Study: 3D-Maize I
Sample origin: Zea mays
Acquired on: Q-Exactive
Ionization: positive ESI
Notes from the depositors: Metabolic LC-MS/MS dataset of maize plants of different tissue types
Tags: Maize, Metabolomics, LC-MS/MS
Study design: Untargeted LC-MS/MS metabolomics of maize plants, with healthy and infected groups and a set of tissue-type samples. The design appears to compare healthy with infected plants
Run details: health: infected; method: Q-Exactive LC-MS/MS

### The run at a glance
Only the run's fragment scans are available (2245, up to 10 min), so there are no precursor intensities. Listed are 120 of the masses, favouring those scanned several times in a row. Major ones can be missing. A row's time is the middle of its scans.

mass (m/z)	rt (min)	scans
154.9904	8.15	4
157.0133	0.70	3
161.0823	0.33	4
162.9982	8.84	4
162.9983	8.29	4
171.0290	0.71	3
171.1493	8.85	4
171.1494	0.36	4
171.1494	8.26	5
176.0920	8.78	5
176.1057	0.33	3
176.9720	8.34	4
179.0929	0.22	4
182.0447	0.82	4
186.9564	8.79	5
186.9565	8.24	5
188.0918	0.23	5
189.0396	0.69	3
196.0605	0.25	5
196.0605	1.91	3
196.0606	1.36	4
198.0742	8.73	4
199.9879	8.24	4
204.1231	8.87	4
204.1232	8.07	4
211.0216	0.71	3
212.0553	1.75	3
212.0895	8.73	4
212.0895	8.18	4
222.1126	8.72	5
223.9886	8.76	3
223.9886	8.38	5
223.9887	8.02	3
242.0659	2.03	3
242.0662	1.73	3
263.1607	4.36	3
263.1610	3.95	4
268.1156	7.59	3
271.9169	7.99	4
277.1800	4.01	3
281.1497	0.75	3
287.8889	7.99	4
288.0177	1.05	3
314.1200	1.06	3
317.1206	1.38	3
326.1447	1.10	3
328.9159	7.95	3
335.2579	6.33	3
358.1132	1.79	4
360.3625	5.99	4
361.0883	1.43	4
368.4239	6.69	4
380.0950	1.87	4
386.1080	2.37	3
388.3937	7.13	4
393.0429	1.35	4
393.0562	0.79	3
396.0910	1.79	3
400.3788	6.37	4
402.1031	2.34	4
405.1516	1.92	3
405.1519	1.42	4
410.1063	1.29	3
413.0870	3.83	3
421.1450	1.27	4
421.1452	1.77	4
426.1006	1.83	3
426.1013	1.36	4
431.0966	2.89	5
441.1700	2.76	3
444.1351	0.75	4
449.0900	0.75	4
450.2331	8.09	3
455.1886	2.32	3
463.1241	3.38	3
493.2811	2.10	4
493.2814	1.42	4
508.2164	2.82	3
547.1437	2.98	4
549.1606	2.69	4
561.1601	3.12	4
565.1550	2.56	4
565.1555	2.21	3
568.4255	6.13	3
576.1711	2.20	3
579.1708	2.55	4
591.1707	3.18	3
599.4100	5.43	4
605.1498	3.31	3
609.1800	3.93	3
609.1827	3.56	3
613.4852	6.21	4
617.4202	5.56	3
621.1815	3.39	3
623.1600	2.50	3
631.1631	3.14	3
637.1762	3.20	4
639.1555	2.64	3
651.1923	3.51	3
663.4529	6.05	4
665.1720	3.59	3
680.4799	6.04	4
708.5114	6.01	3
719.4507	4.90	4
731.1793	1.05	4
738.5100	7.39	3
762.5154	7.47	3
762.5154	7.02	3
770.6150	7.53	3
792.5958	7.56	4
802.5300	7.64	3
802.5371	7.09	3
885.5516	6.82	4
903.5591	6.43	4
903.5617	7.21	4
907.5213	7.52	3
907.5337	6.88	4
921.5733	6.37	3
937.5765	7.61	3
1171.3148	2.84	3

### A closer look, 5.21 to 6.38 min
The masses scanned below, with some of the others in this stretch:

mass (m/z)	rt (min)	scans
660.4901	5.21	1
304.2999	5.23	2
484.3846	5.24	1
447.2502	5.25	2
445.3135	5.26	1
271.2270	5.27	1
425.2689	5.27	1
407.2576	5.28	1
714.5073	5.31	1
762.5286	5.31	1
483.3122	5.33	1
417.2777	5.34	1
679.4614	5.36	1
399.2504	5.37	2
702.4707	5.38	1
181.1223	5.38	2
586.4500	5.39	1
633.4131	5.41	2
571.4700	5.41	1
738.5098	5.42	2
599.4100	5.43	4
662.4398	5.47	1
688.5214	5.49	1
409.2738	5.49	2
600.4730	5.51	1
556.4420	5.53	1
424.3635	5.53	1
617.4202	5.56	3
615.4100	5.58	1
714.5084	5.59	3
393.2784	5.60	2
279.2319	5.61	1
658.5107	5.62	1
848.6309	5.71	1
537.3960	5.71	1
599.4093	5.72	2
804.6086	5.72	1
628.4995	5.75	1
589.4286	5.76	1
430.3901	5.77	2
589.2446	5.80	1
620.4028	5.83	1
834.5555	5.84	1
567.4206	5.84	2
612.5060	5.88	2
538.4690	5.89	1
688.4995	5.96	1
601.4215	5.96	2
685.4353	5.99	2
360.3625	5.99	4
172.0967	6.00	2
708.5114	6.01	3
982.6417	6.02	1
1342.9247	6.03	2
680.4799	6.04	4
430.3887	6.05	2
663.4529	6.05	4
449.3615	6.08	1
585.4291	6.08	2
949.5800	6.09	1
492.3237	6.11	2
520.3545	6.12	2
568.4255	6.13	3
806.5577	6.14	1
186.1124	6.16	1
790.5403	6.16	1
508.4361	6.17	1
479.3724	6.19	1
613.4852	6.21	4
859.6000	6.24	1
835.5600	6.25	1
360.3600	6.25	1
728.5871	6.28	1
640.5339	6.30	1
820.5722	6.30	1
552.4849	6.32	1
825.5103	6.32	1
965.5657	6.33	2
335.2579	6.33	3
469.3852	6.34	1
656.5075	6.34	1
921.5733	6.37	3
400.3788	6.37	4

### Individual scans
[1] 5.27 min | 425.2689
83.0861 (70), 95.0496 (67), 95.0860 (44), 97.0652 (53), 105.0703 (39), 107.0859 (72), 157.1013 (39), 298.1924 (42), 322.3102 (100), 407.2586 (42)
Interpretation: Ion formula C27H37O4+; adduct and structure open. Confidence 0.94.
Fragment ions: 83.0861 = C6H11+ | 95.0496 = C6H7O+ | 95.0860 = C7H11+ | 97.0652 = C6H9O+ | 105.0703 = C8H9+ | 107.0859 = C8H11+ | 157.1013 = C12H13+ | 298.1924 = C20H26O2+• | 407.2586 = C27H35O3+ (loss of H2O)

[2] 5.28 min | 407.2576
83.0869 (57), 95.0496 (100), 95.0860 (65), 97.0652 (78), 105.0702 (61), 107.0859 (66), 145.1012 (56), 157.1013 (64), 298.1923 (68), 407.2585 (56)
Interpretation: Ion formula probably C27H35O3+. Confidence 0.81.
Fragment ions: 95.0496 = C6H7O+ | 95.0860 = C7H11+ | 97.0652 = C6H9O+ | 105.0702 = C8H9+ | 107.0859 = C8H11+ | 145.1012 = C11H13+ | 157.1013 = C12H13+ | 298.1923 = C20H26O2+• | 407.2585 = C27H35O3+ (precursor)

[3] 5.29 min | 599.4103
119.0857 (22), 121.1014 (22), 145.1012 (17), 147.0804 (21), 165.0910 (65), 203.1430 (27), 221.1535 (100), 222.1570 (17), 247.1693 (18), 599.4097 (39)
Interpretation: Ion formula probably C40H55O4+. Confidence 0.81.
Fragment ions: 119.0857 = C9H11+ | 121.1014 = C9H13+ | 145.1012 = C11H13+ | 147.0804 = C10H11O+ | 165.0910 = C10H13O2+ | 203.1430 = C14H19O+ | 221.1535 = C14H21O2+ | 247.1693 = C16H23O2+ | 599.4097 = C40H55O4+ (precursor)

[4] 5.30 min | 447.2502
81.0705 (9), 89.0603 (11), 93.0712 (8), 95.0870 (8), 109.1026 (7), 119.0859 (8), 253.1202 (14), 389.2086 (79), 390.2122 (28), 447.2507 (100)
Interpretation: Ion formula probably C27H36NaO4+. Confidence 0.68.
Fragment ions: 81.0705 = C6H9+ | 119.0859 = C9H11+ | 253.1202 = C15H18NaO2+ | 389.2086 = C24H30NaO3+ (loss of C3H6O) | 447.2507 = C27H36NaO4+ (precursor)

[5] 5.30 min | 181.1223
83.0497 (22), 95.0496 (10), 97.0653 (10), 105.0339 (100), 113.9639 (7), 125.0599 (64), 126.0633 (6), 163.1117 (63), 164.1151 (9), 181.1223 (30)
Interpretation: C11H17O2+; most likely C11H16O2 as [M+H]+. No structure assigned. Confidence 0.94.
Fragment ions: 83.0497 = C5H7O+ (loss of C6H10O) | 95.0496 = C6H7O+ (loss of C5H10O) | 97.0653 = C6H9O+ (loss of C5H8O) | 125.0599 = C7H9O2+ (loss of C4H8) | 163.1117 = C11H15O+ (loss of H2O) | 181.1223 = C11H17O2+ (precursor)

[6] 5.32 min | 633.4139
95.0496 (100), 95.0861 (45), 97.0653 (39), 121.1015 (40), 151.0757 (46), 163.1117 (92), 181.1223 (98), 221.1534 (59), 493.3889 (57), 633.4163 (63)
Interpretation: Ion formula probably C40H57O6+. Confidence 0.64.
Fragment ions: 95.0496 = C6H7O+ | 95.0861 = C7H11+ | 97.0653 = C6H9O+ | 121.1015 = C9H13+ | 151.0757 = C9H11O2+ | 163.1117 = C11H15O+ | 181.1223 = C11H17O2+ | 221.1534 = C14H21O2+ | 633.4163 = C40H57O6+ (precursor)

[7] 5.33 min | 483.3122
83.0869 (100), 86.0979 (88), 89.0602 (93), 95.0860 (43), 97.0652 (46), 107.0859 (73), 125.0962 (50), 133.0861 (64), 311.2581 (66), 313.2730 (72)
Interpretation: Low-mass fragments fit 133.0861 C6H13O3+, 125.0962 C8H13O+, 107.0859 C8H11+, 97.0652 C6H9O+, 95.0860 C7H11+, 89.0602 C4H9O2+. Possible markers: 133.0861 (polyethylene glycol unit), 89.0602 (polyethylene glycol unit).

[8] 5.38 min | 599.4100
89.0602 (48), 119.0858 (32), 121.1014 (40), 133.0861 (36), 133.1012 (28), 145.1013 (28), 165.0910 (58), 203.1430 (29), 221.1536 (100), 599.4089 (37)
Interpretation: Ion formula probably C40H55O4+. Confidence 0.72.
Fragment ions: 119.0858 = C9H11+ | 121.1014 = C9H13+ | 133.1012 = C10H13+ | 145.1013 = C11H13+ | 165.0910 = C10H13O2+ | 203.1430 = C14H19O+ | 221.1536 = C14H21O2+ | 599.4089 = C40H55O4+ (precursor)

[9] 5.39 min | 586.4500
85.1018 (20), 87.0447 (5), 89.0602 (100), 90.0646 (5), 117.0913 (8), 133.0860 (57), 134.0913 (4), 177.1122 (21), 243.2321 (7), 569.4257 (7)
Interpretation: [M+NH4]+ of C29H60O10; a weak lead is CCCCCCCCCCCOCCOCCOCCOCCOCCOCCOCCOCCOCCO or something close to it. Confidence 0.70. Likely class: Organooxygen compounds.
Fragment ions: 85.1018 = C6H13+ | 87.0447 = C4H7O2+ | 89.0602 = C4H9O2+ | 117.0913 = C6H13O2+ | 133.0860 = C6H13O3+ | 177.1122 = C8H17O4+ | 243.2321 = C15H31O2+ | 569.4257 = C29H61O10+ (loss of NH3)

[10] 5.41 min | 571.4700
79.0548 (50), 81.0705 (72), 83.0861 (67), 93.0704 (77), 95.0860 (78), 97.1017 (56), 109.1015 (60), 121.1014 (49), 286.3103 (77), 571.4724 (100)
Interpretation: Ion formula probably C37H63O4+.
Fragment ions: 79.0548 = C6H7+ | 81.0705 = C6H9+ | 83.0861 = C6H11+ | 93.0704 = C7H9+ | 95.0860 = C7H11+ | 97.1017 = C7H13+ | 109.1015 = C8H13+ | 121.1014 = C9H13+ | 571.4724 = C37H63O4+ (precursor)

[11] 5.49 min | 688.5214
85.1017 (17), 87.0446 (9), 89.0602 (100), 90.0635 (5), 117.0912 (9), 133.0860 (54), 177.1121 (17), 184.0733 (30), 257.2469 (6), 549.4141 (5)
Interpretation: [M+NH4]+ of C34H70O12; a weak lead is CCCCCCCCCCCCOCCOCCOCCOCCOCCOCCOCCOCCOCCOCCOCCO or something close to it. Confidence 0.57.
Fragment ions: 85.1017 = C6H13+ | 87.0446 = C4H7O2+ | 89.0602 = C4H9O2+ | 117.0912 = C6H13O2+ | 133.0860 = C6H13O3+ | 177.1121 = C8H17O4+ | 257.2469 = C16H33O2+

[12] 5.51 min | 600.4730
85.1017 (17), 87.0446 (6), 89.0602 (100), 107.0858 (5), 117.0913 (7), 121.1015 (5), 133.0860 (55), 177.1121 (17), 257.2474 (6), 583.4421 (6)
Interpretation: Low-mass fragments fit 133.0860 C6H13O3+, 121.1015 C9H13+, 117.0913 C6H13O2+, 107.0858 C8H11+, 89.0602 C4H9O2+, 87.0446 C4H7O2+, 85.1017 C6H13+. Possible markers: 133.0860 (polyethylene glycol unit), 89.0602 (polyethylene glycol unit).

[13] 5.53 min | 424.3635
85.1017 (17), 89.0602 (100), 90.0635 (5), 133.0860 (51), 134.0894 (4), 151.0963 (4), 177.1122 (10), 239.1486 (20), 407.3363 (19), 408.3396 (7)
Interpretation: [M+NH4]+ of C22H46O6; probably Laureth-5, CCCCCCCCCCCCOCCOCCOCCOCCOCCO or a near isomer. Confidence 0.82. Likely class: Organooxygen compounds.
Fragment ions: 85.1017 = C6H13+ | 151.0963 = C6H15O4+ | 239.1486 = C10H23O6+ | 407.3363 = C22H47O6+ (loss of NH3)

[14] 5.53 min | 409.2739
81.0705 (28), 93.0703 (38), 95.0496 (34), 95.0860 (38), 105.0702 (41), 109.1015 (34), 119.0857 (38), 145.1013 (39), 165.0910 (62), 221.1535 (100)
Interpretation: C27H37O3+; most likely C27H36O3 as [M+H]+. No structure assigned. Confidence 0.81. Likely class: Prenol lipids.
Chance of each structure for C27H36O3 [M+H]+: Apo-10'-violaxanthal, CC(C=CC=O)=CC=CC=C(C)C=CC=C(C)C=CC12OC1(C)CC(O)CC2(C)C 23% | CC(C=CC=O)=CC=CC=C(C)C=CC=C(C)C1C=C2C(C)(C)CC(O)CC2(C)O1 (in silico) 5% | CC(=O)CCCC(C)(C)C(=O)C=CC(C)=CC=CC(C)=CC=CC=C(C)C=CC=O 3% | other 69%
Fragment ions: 81.0705 = C6H9+ | 93.0703 = C7H9+ | 95.0496 = C6H7O+ | 95.0860 = C7H11+ | 105.0702 = C8H9+ | 109.1015 = C8H13+ | 119.0857 = C9H11+ | 145.1013 = C11H13+ | 165.0910 = C10H13O2+ | 221.1535 = C14H21O2+

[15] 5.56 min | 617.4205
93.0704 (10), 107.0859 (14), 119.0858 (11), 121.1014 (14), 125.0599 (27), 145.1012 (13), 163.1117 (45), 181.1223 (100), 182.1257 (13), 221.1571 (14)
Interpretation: Ion formula probably C40H57O5+. Confidence 0.56.
Fragment ions: 93.0704 = C7H9+ | 107.0859 = C8H11+ | 119.0858 = C9H11+ | 121.1014 = C9H13+ | 125.0599 = C7H9O2+ | 145.1012 = C11H13+ | 163.1117 = C11H15O+ | 181.1223 = C11H17O2+

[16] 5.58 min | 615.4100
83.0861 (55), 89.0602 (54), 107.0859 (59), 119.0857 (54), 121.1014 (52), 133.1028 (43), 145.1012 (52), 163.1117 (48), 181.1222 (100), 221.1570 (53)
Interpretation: Ranked ion formulas (unconfirmed): C33H59O10+, score 0.69. Top candidate: [M+H]+ of C33H58O10. Under C33H59O10+: assigned ions: 181.1222 C11H17O2+, 163.1117 C11H15O+, 145.1012 C11H13+, 121.1014 C9H13+, 119.0857 C9H11+, 107.0859 C8H11+, 89.0602 C4H9O2+, 83.0861 C6H11+.

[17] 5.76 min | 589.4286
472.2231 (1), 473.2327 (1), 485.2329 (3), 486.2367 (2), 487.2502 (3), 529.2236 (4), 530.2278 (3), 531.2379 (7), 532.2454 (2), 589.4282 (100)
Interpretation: Ion formula C30H62NaO9+; adduct and structure open. This ion alone may not settle the call.

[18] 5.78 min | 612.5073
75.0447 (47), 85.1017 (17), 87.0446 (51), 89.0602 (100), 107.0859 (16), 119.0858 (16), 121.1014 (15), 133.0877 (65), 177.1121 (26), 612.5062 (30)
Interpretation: C32H70NO9+; most likely C32H66O9 as [M+NH4]+. No structure assigned. This scan alone may not settle the call. Confidence 0.77.
Chance of each structure for C32H66O9 [M+NH4]+: CCCCCCCCCCCCCCCCOCCOCCOCCOCCOCCOCCOCCOCCO 38% | other 62%
Fragment ions: 75.0447 = C3H7O2+ | 85.1017 = C6H13+ | 87.0446 = C4H7O2+ | 107.0859 = C8H11+ | 119.0858 = C9H11+ | 121.1014 = C9H13+ | 612.5062 = C32H70NO9+ (precursor)

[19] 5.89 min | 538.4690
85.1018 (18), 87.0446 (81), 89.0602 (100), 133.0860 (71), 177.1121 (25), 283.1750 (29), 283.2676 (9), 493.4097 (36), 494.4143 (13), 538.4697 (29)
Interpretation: Ion formula probably C29H64NO7+. This spectrum alone may not be enough to confirm it. Confidence 0.59.
Chance of each structure for C29H60O7 [M+NH4]+: CCCCCCCCCCCCCCOCC(C)OCC(C)OCC(C)OCCOCCOCCO 22% | other 78%
Fragment ions: 85.1018 = C6H13+ | 87.0446 = C4H7O2+ | 283.1750 = C12H27O7+ | 493.4097 = C27H57O7+ (loss of C2H7N) | 538.4697 = C29H64NO7+ (precursor)

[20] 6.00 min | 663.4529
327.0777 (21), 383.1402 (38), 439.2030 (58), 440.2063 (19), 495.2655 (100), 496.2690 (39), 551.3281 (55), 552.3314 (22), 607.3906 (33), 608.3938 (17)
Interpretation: Neutral formula C42H63O4P ([M+H]+); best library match Tris(2,4-di-tert-butylphenyl)phosphate, SMILES CC(C)(C)c1ccc(OP(=O)(Oc2ccc(C(C)(C)C)cc2C(C)(C)C)Oc2ccc(C(C)(C)C)cc2C(C)(C)C)c(C(C)(C)C)c1. Compound class: Organic acids and derivatives / Organic phosphoric acids and derivatives.
Fragment ions: 327.0777 = C18H16O4P+ | 383.1402 = C22H24O4P+ | 439.2030 = C26H32O4P+ | 495.2655 = C30H40O4P+ | 551.3281 = C34H48O4P+ | 607.3906 = C38H56O4P+ (loss of C4H8)

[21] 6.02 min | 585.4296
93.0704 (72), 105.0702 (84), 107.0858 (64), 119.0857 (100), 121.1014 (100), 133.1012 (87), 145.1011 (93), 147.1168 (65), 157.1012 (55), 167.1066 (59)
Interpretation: [M+H]+ of C40H56O3. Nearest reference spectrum Antheraxanthin, CC(C=CC=C(C)C=CC1=C(C)CC(O)CC1(C)C)=CC=CC=C(C)C=CC=C(C)C=CC12OC1(C)CC(O)CC2(C)C; the fit is partial, so an isomer is as likely. Class: Lipids and lipid-like molecules / Prenol lipids.
Fragment ions: 93.0704 = C7H9+ | 105.0702 = C8H9+ | 107.0858 = C8H11+ | 119.0857 = C9H11+ | 121.1014 = C9H13+ | 133.1012 = C10H13+ | 145.1011 = C11H13+ | 147.1168 = C11H15+ | 157.1012 = C12H13+

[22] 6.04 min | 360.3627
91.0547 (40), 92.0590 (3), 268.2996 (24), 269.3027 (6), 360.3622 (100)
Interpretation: Cetalkonium, CCCCCCCCCCCCCCCC[N+](C)(C)Cc1ccccc1 or a close isomer (C25H46N, [M]+). Confidence 0.97. Likely class: Benzene and substituted derivatives.
Fragment ions: 91.0547 = C7H7+ | 268.2996 = C18H38N+ (loss of C7H8) | 360.3622 = C25H46N+ (precursor)

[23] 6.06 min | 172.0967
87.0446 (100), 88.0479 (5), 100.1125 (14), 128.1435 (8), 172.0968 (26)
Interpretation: Ion formula C8H14NO3+; adduct and structure open. Confidence 0.99.
Fragment ions: 87.0446 = C4H7O2+ (loss of C4H7NO) | 100.1125 = C6H14N+ (loss of C2O3) | 172.0968 = C8H14NO3+ (precursor)

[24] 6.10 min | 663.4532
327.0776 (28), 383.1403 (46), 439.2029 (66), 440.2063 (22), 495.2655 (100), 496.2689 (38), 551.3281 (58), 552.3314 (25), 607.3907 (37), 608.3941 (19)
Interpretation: Tris(2,4-di-tert-butylphenyl)phosphate, C42H63O4P, [M+H]+, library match (level 2). SMILES CC(C)(C)c1ccc(OP(=O)(Oc2ccc(C(C)(C)C)cc2C(C)(C)C)Oc2ccc(C(C)(C)C)cc2C(C)(C)C)c(C(C)(C)C)c1. Belongs to Organic acids and derivatives / Organic phosphoric acids and derivatives.
Fragment ions: 327.0776 = C18H16O4P+ | 383.1403 = C22H24O4P+ | 439.2029 = C26H32O4P+ | 495.2655 = C30H40O4P+ | 551.3281 = C34H48O4P+ | 607.3907 = C38H56O4P+ (loss of C4H8)

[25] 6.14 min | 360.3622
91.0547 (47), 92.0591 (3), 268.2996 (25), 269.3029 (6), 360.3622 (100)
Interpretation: Cetalkonium, CCCCCCCCCCCCCCCC[N+](C)(C)Cc1ccccc1 or a close isomer (C25H46N, [M]+). Confidence 0.96. Likely class: Benzene and substituted derivatives.
Fragment ions: 91.0547 = C7H7+ | 268.2996 = C18H38N+ (loss of C7H8) | 360.3622 = C25H46N+ (precursor)

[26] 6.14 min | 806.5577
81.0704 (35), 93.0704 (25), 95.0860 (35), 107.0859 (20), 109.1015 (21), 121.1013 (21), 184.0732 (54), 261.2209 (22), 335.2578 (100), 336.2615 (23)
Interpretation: Low-mass fragments fit 121.1013 C9H13+, 109.1015 C8H13+, 107.0859 C8H11+, 95.0860 C7H11+, 93.0704 C7H9+, 81.0704 C6H9+.

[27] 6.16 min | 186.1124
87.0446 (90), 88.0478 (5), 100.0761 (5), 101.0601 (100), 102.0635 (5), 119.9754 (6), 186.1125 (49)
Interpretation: Ion formula C9H16NO3+; adduct and structure open. Confidence 0.99.
Fragment ions: 87.0446 = C4H7O2+ (loss of C5H9NO) | 100.0761 = C5H10NO+ (loss of C4H6O2) | 101.0601 = C5H9O2+ (loss of C4H7NO) | 186.1125 = C9H16NO3+ (precursor)

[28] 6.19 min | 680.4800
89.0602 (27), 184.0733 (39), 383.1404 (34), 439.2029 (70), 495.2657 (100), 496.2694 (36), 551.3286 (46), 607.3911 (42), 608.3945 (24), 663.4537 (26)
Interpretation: Appears at about the same time as scan 20, and together they fit one molecule, C42H63O4P, as [M+H]+ there and [M+NH4]+ here. The ion is then C42H67NO4P+.
Fragment ions: 184.0733 = C5H15NO4P+ | 383.1404 = C22H24O4P+ | 439.2029 = C26H32O4P+ | 495.2657 = C30H40O4P+ | 551.3286 = C34H48O4P+ | 607.3911 = C38H56O4P+ (loss of C4H11N) | 663.4537 = C42H64O4P+ (loss of NH3)

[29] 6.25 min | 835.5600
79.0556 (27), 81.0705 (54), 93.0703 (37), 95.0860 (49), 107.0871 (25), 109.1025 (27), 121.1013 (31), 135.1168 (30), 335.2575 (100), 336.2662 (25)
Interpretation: Low-mass fragments fit 135.1168 C10H15+, 121.1013 C9H13+, 95.0860 C7H11+, 93.0703 C7H9+, 81.0705 C6H9+.

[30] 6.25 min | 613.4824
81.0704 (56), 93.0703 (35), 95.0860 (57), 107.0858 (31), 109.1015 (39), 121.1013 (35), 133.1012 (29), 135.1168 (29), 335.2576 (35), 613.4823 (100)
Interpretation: C39H65O5+; most likely C39H64O5 as [M+H]+. No structure assigned. Confidence 0.94. Likely class: Glycerolipids.
Fragment ions: 81.0704 = C6H9+ | 93.0703 = C7H9+ | 95.0860 = C7H11+ | 107.0858 = C8H11+ | 109.1015 = C8H13+ | 121.1013 = C9H13+ | 133.1012 = C10H13+ | 135.1168 = C10H15+ | 335.2576 = C21H35O3+ | 613.4823 = C39H65O5+ (precursor)

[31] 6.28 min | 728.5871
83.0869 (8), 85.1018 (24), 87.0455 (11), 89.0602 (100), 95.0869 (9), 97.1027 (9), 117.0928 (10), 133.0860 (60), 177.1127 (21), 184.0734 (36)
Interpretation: Low-mass fragments fit 133.0860 C6H13O3+, 89.0602 C4H9O2+, 85.1018 C6H13+. Possible markers: 133.0860 (polyethylene glycol unit), 89.0602 (polyethylene glycol unit).

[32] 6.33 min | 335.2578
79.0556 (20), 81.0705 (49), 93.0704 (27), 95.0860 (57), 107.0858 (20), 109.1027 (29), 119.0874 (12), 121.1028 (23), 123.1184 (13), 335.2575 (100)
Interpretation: Ion formula C21H35O3+; adduct and structure open. Possibly formed in the source. Confidence 0.96.
Fragment ions: 81.0705 = C6H9+ | 93.0704 = C7H9+ | 95.0860 = C7H11+ | 107.0858 = C8H11+ | 335.2575 = C21H35O3+ (precursor)

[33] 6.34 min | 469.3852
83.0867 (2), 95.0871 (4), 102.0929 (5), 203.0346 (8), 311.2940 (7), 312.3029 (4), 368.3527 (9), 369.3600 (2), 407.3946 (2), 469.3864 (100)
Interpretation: Ion formula probably C26H54NaO5+. This ion alone may not settle the call.

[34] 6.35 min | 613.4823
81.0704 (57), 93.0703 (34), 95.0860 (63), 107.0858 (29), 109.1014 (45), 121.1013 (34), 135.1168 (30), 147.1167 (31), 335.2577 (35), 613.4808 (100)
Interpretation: Ion formula C39H65O5+; adduct and structure open. Confidence 1.00. Likely class: Glycerolipids.
Fragment ions: 81.0704 = C6H9+ | 93.0703 = C7H9+ | 95.0860 = C7H11+ | 107.0858 = C8H11+ | 109.1014 = C8H13+ | 121.1013 = C9H13+ | 135.1168 = C10H15+ | 147.1167 = C11H15+ | 335.2577 = C21H35O3+ | 613.4808 = C39H65O5+ (precursor)

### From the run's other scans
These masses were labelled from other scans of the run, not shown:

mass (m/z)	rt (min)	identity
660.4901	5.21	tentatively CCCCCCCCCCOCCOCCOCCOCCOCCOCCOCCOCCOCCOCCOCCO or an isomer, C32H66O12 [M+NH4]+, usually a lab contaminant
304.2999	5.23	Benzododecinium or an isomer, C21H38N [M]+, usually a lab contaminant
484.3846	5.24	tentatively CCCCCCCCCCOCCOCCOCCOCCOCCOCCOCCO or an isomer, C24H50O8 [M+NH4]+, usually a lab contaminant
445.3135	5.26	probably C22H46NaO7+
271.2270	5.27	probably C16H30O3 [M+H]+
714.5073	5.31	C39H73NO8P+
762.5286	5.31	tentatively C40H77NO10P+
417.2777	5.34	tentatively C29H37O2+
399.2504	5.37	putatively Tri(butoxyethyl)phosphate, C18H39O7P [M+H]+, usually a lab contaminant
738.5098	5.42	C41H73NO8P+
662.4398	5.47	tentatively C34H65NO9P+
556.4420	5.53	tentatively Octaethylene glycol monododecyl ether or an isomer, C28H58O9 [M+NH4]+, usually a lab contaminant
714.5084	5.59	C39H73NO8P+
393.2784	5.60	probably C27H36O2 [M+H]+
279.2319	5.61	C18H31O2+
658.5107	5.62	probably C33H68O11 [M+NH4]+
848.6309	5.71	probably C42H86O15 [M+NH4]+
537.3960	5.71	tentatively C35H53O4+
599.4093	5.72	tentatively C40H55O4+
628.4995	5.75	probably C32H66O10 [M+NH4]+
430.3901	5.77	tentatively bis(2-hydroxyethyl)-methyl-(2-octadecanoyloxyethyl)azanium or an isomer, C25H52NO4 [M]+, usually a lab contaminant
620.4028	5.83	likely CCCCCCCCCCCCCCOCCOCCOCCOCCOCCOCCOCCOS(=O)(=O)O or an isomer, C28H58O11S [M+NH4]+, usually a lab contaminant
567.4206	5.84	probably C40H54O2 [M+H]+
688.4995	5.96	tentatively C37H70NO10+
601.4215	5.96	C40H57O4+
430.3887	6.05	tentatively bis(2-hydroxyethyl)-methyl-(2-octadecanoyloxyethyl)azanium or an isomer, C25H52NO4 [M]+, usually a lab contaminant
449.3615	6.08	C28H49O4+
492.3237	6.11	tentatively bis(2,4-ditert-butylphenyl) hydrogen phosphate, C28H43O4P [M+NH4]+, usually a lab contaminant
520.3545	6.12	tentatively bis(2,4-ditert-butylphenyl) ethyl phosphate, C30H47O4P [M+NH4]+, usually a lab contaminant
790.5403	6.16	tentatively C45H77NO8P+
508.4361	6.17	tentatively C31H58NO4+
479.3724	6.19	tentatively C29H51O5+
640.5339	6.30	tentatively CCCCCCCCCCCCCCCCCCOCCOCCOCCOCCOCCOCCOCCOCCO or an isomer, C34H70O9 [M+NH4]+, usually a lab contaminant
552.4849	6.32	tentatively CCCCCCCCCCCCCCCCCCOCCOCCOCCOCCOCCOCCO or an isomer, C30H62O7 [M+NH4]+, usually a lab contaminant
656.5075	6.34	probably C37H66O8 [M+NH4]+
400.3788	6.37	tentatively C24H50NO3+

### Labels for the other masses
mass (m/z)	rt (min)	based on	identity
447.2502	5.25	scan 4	tentatively C27H36NaO4+
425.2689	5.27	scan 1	C27H37O4+
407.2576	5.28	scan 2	tentatively C27H35O3+
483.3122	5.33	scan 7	unknown
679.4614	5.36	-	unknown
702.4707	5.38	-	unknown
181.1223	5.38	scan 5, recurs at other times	probably C11H16O2 [M+H]+ (perhaps background, or a peak's tail)
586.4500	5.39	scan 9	tentatively CCCCCCCCCCCOCCOCCOCCOCCOCCOCCOCCOCCOCCO or an isomer, C29H60O10 [M+NH4]+, usually a lab contaminant
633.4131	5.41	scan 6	tentatively C40H57O6+
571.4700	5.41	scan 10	tentatively C37H63O4+
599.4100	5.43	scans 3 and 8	tentatively C40H55O4+
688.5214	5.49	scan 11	tentatively CCCCCCCCCCCCOCCOCCOCCOCCOCCOCCOCCOCCOCCOCCOCCO or an isomer, C34H70O12 [M+NH4]+, usually a lab contaminant
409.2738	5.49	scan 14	probably C27H36O3 [M+H]+
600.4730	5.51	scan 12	unknown
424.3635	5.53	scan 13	likely Laureth-5 or an isomer, C22H46O6 [M+NH4]+, usually a lab contaminant
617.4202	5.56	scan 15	tentatively C40H57O5+
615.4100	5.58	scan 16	unknown
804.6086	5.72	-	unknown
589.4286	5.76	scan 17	probably C30H62NaO9+
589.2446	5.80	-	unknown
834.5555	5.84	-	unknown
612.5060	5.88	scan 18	probably C32H66O9 [M+NH4]+
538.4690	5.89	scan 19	tentatively C29H64NO7+
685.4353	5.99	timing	probably [M+Na]+ of the molecule that gives 663.4529 (putatively Tris(2,4-di-tert-butylphenyl)phosphate), usually a lab contaminant
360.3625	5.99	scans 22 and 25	Cetalkonium or an isomer, C25H46N [M]+, usually a lab contaminant
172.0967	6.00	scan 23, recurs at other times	C8H14NO3+ (perhaps background, or a peak's tail)
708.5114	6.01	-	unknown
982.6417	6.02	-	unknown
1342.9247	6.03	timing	probably [2M+NH4]+ of the molecule that gives 663.4529 (putatively Tris(2,4-di-tert-butylphenyl)phosphate), usually a lab contaminant
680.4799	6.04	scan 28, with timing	probably [M+NH4]+ of the molecule that gives 663.4529 (putatively Tris(2,4-di-tert-butylphenyl)phosphate), usually a lab contaminant
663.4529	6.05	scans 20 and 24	putatively Tris(2,4-di-tert-butylphenyl)phosphate, C42H63O4P [M+H]+, usually a lab contaminant
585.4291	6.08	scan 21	tentatively Antheraxanthin or an isomer, C40H56O3 [M+H]+
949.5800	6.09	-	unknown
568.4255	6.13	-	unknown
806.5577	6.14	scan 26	unknown
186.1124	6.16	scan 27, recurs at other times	C9H16NO3+ (perhaps background, or a peak's tail)
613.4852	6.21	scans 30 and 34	probably C39H64O5 [M+H]+
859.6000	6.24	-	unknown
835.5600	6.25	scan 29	unknown
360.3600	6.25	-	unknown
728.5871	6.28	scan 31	unknown
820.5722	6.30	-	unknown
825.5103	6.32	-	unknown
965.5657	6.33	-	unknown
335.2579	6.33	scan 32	probably C21H35O3+
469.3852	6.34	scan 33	tentatively C26H54NaO5+
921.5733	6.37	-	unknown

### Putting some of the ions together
- At 6.05 min, 4 masses probably come from one molecule, putatively Tris(2,4-di-tert-butylphenyl)phosphate (C42H63O4P), usually a lab contaminant: 663.4529 [M+H]+, 685.4353 [M+Na]+, 680.4799 [M+NH4]+ and 1342.9247 [2M+NH4]+.